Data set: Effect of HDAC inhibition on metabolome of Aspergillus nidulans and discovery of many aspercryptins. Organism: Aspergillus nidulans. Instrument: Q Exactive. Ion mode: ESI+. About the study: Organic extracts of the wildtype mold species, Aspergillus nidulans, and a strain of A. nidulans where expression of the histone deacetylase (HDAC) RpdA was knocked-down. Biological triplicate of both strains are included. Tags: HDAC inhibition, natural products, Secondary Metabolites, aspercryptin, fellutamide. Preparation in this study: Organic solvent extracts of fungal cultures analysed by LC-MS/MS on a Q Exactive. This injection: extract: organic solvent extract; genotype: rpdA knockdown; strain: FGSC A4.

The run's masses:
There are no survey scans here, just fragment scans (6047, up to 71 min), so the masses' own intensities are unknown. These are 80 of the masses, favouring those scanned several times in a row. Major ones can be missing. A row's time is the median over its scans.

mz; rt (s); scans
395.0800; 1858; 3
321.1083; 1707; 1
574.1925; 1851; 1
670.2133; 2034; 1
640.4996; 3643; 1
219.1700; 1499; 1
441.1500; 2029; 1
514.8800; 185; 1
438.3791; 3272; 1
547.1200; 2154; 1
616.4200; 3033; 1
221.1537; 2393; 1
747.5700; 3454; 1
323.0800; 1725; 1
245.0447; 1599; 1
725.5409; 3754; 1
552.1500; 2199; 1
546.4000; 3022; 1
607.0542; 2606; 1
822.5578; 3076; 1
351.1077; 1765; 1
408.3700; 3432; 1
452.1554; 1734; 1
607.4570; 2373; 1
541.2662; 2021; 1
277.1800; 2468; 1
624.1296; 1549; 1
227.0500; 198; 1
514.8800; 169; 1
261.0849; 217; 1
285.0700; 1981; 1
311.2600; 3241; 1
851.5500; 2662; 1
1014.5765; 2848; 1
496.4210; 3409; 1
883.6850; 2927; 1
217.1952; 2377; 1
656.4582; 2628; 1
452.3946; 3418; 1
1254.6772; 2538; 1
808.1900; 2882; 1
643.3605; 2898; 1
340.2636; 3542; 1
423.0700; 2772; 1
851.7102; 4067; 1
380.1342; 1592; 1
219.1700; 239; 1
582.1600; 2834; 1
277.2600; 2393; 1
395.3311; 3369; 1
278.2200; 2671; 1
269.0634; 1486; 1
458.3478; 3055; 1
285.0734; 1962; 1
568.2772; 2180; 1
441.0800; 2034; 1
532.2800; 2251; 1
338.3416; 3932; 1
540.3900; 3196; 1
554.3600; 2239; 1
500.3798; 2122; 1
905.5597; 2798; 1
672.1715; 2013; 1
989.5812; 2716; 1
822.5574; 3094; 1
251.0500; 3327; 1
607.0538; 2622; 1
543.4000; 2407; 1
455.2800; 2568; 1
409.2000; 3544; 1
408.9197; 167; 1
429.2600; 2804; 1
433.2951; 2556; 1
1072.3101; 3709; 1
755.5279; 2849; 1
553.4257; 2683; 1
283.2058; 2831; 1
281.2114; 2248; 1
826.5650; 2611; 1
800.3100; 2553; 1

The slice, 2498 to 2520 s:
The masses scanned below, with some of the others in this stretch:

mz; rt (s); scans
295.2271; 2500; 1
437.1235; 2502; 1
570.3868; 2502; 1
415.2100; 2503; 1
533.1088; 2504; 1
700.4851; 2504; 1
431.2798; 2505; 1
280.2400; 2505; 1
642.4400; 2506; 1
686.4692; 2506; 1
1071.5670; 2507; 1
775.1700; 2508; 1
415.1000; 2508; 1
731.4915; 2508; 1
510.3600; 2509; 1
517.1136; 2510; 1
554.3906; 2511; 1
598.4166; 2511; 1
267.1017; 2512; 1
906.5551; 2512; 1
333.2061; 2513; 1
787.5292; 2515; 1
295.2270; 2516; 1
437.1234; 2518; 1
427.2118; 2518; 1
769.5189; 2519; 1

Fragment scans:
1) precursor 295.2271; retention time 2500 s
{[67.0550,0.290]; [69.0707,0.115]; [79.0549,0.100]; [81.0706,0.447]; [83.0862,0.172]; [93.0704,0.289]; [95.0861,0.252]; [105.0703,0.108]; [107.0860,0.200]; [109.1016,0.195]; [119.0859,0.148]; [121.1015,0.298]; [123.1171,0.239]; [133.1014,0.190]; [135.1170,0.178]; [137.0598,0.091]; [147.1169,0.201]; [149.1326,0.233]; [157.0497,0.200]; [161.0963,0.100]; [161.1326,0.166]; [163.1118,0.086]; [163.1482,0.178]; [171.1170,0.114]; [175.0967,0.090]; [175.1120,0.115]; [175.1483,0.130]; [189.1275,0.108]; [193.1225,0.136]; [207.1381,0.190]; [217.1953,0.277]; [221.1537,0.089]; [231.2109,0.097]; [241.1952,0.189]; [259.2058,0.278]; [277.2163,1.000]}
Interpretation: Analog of 5-[(8aS)-2,5,5,8a-tetramethyl-3-oxo-4a,6,7,8-tetrahydro-4H-naphthalen-1-yl]-3-methylpentanoic acid (CC1=C(CCC(C)CC(=O)O)C2(C)CCCC(C)(C)C2CC1=O); mass difference -26.0157, -C2H2. Formula C18H30O3, [M+H]+. The scaffold is a hypothesis.

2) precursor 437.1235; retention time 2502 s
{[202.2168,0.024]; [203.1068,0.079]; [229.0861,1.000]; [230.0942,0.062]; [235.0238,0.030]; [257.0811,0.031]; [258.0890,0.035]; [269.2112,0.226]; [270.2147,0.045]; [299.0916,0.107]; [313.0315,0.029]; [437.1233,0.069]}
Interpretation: The ion is C24H21O8+.

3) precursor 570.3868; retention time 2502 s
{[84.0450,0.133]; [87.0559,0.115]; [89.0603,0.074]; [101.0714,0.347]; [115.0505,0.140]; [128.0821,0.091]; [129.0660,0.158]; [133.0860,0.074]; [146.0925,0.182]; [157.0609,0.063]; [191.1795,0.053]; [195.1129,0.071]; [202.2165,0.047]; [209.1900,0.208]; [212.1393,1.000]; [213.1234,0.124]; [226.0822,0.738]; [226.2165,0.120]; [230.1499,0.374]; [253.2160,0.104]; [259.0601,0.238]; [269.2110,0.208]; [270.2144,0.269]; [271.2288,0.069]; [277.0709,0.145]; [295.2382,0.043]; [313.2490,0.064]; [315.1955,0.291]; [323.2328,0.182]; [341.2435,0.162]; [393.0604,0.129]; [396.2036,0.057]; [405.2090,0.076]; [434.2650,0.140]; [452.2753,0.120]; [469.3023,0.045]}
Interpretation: Best ion formula, uncertain: C28H52N5O7+.
Ranked candidates for C28H51N5O7 [M+H]+:
- 0.17 CCCCCCCCCCCC(O)CC(=O)NC(CC(N)=O)C(=O)NC(CCC(N)=O)C(=O)NC(C=O)C(C)C
- 0.83 not listed

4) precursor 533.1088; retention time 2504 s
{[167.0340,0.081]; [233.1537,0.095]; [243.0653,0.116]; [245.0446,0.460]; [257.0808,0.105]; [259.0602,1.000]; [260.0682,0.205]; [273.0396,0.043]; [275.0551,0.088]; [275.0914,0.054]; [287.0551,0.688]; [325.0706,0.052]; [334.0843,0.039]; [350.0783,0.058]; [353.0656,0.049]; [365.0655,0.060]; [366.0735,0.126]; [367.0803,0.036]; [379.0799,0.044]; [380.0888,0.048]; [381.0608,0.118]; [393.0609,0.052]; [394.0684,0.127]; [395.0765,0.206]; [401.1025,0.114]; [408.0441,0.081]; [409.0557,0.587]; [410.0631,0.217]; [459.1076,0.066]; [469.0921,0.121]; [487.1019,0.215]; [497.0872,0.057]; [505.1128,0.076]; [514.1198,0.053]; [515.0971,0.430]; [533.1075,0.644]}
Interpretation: Fragment formulas: 515.0971 C28H19O10+, 409.0557 C21H13O9+, 395.0765 C21H15O8+, 287.0551 C15H11O6+, 259.0602 C14H11O5+, 245.0446 C13H9O5+. The ion is C28H21O11+.

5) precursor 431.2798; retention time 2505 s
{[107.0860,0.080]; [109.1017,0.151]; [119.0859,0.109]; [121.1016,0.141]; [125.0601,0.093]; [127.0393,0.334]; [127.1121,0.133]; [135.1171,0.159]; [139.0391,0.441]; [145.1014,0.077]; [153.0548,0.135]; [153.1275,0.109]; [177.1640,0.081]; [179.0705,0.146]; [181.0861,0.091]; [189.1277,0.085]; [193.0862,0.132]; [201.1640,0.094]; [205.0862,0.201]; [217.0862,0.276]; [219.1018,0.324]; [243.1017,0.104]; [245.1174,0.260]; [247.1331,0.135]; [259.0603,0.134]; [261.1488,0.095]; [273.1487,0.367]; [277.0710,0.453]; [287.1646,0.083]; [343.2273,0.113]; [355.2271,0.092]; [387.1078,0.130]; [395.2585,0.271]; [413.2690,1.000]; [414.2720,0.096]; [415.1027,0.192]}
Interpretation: The ion is C26H39O5+.

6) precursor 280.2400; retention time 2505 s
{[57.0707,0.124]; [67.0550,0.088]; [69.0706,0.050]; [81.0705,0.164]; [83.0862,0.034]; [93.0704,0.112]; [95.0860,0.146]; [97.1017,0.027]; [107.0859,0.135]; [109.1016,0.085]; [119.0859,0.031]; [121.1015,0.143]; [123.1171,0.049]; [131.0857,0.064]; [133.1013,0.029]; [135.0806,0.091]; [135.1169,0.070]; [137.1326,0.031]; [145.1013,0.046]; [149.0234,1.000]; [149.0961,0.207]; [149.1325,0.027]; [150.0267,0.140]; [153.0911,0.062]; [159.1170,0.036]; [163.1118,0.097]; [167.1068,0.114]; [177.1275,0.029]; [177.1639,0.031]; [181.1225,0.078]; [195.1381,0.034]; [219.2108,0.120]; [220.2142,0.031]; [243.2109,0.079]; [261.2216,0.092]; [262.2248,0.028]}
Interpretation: Fragments with one fitting formula: 149.0961 C10H13O+, 121.1015 C9H13+, 107.0859 C8H11+, 95.0860 C7H11+, 81.0705 C6H9+.

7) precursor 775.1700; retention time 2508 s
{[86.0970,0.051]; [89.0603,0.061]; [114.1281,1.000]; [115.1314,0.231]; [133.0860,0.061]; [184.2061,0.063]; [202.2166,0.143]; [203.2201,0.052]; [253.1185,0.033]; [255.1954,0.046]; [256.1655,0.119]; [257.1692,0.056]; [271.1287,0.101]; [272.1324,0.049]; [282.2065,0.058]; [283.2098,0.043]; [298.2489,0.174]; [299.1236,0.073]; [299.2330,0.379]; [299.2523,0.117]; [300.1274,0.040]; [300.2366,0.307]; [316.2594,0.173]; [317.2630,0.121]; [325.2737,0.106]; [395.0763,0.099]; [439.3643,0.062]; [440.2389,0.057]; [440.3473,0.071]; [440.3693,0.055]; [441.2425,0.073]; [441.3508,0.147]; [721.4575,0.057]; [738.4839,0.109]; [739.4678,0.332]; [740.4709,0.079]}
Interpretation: Fragments with one fitting formula: 133.0860 C6H13O3+, 114.1281 C7H16N+, 89.0603 C4H9O2+, 86.0970 C5H12N+.

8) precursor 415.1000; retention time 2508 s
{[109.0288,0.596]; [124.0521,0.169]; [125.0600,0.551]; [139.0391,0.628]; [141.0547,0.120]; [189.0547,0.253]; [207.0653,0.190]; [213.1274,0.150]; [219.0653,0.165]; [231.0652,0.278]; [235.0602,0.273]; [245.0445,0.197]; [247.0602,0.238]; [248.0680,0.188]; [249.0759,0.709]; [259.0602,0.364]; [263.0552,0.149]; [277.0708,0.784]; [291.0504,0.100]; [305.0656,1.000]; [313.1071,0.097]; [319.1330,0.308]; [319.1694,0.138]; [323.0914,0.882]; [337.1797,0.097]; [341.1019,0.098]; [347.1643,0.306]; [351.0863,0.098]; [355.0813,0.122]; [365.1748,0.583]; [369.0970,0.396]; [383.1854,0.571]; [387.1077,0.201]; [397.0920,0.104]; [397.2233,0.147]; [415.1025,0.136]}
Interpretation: Fragments with one fitting formula: 141.0547 C7H9O3+, 139.0391 C7H7O3+, 125.0600 C7H9O2+, 109.0288 C6H5O2+. Candidate ion formulas, none certain: C19H20NaO9+, score 0.68; C16H24KO10+, score 0.19. The first would be C19H20O9 as [M+Na]+.

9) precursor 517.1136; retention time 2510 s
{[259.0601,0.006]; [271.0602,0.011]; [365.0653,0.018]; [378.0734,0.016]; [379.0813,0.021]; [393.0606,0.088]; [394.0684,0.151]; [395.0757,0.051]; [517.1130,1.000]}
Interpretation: Ion C28H21O10+, likely [M+H]+ of C28H20O10; structure open.

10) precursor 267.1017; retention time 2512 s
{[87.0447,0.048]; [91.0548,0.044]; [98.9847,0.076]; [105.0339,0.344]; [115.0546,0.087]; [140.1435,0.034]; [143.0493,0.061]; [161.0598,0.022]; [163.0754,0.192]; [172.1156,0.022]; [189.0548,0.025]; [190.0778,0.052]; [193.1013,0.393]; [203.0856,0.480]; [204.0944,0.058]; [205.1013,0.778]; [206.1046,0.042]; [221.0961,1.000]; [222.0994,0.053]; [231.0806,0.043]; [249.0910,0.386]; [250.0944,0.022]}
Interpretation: Assigned ions: 221.0961 C16H13O+, 205.1013 C16H13+, 203.0856 C16H11+, 193.1013 C15H13+. The ion is C17H15O3+. Likely class: Dihydrofurans.

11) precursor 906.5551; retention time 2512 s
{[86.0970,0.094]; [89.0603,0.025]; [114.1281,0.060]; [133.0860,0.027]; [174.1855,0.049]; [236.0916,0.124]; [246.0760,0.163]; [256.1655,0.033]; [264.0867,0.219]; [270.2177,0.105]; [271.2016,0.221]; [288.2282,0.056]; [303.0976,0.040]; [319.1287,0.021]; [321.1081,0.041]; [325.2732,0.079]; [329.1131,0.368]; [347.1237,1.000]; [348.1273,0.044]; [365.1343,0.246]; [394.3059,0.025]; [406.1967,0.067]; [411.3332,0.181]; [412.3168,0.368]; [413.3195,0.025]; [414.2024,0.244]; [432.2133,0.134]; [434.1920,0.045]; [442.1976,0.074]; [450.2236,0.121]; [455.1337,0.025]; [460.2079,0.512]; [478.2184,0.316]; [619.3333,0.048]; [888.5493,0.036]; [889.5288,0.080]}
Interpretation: Fragments with one fitting formula: 114.1281 C7H16N+, 86.0970 C5H12N+.

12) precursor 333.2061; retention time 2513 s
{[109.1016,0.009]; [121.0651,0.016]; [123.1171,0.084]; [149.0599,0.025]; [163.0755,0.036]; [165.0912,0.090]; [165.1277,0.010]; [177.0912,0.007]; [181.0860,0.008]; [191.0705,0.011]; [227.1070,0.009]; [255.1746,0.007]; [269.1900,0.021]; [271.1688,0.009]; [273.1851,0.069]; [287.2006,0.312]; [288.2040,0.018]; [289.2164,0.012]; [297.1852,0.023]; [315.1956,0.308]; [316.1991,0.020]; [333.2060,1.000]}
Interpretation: Ion C20H29O4+, likely [M+H]+ of C20H28O4; structure open.

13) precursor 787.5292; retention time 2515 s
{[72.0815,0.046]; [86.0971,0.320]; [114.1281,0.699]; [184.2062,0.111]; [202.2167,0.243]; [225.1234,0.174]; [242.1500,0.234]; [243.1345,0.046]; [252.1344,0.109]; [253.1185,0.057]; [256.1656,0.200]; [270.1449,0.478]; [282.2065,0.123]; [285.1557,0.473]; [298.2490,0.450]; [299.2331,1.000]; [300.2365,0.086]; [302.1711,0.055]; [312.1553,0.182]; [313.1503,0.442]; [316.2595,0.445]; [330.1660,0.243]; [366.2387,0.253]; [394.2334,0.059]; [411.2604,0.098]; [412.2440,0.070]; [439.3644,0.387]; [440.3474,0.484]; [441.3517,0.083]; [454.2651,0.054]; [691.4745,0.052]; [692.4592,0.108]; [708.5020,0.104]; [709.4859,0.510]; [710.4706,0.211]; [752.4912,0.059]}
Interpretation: Precursor loses C6H6 to 709.4859. Fragments with one fitting formula: 114.1281 C7H16N+, 86.0971 C5H12N+.

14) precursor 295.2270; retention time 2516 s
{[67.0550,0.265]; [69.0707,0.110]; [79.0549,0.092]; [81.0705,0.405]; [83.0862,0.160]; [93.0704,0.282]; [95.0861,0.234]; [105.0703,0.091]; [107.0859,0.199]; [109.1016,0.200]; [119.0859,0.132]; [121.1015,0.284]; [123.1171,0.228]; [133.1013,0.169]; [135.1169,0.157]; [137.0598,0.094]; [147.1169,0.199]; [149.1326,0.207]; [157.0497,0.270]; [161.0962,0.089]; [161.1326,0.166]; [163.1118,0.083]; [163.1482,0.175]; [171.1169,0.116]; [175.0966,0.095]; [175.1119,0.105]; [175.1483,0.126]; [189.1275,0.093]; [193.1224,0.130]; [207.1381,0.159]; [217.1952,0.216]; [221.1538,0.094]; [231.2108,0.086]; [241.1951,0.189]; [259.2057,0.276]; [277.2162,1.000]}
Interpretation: Fragment formulas: 277.2162 C18H29O2+, 259.2057 C18H27O+, 121.1015 C9H13+, 95.0861 C7H11+, 93.0704 C7H9+, 81.0705 C6H9+. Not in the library, but it fragments like FA 18:4 offset by +18.0106 = +H2O. Ion formula C18H31O3+. The formula is firmer than the structure.

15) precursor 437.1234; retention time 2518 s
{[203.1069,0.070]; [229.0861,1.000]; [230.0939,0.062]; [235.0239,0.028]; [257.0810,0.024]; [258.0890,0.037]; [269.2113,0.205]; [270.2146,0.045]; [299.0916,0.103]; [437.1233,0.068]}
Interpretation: Peaks explained: 299.0916 C17H15O5+, 229.0861 C14H13O3+, 203.1069 C13H15O2+. Ion C24H21O8+, likely [M+H]+ of C24H20O8; structure open.

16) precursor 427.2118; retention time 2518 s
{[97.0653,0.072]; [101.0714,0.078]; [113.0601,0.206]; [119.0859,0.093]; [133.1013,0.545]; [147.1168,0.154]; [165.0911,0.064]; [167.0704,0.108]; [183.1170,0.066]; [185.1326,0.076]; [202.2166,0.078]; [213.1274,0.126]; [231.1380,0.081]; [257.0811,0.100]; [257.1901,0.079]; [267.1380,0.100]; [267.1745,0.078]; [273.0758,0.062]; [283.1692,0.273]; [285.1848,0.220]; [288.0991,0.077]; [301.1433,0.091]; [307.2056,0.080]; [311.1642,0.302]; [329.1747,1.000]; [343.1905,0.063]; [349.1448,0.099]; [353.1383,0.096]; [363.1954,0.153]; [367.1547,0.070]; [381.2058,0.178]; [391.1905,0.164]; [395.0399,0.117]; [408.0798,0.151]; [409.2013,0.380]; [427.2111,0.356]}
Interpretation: The ion is C25H31O6+.

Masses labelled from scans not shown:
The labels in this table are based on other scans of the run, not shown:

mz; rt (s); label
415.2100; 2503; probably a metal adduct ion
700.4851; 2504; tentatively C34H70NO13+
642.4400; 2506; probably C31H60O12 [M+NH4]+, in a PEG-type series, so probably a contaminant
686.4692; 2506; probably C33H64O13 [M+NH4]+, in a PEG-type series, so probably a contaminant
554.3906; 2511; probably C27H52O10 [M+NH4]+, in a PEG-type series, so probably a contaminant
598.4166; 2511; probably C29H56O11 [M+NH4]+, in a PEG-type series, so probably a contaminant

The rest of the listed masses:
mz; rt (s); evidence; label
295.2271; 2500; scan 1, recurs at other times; probably C18H30O3 [M+H]+ (perhaps background, or a peak's tail)
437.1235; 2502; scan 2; C24H21O8+
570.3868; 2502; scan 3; tentatively C28H52N5O7+
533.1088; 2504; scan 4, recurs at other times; C28H21O11+ (perhaps background, or a peak's tail)
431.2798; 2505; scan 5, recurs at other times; C26H39O5+ (perhaps background, or a peak's tail)
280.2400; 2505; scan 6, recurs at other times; unknown (perhaps background, or a peak's tail)
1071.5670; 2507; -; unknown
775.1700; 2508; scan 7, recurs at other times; unknown (perhaps background, or a peak's tail)
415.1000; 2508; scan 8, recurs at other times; unknown (perhaps background, or a peak's tail)
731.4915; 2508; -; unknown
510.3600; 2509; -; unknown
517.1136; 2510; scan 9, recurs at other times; probably C28H20O10 [M+H]+ (perhaps background, or a peak's tail)
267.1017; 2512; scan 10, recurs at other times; C17H15O3+ (perhaps background, or a peak's tail)
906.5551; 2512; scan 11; unknown
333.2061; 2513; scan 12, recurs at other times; probably C20H28O4 [M+H]+ (perhaps background, or a peak's tail)
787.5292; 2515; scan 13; unknown
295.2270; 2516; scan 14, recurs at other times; C18H31O3+ (perhaps background, or a peak's tail)
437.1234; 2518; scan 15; probably C24H20O8 [M+H]+
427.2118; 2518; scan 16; C25H31O6+
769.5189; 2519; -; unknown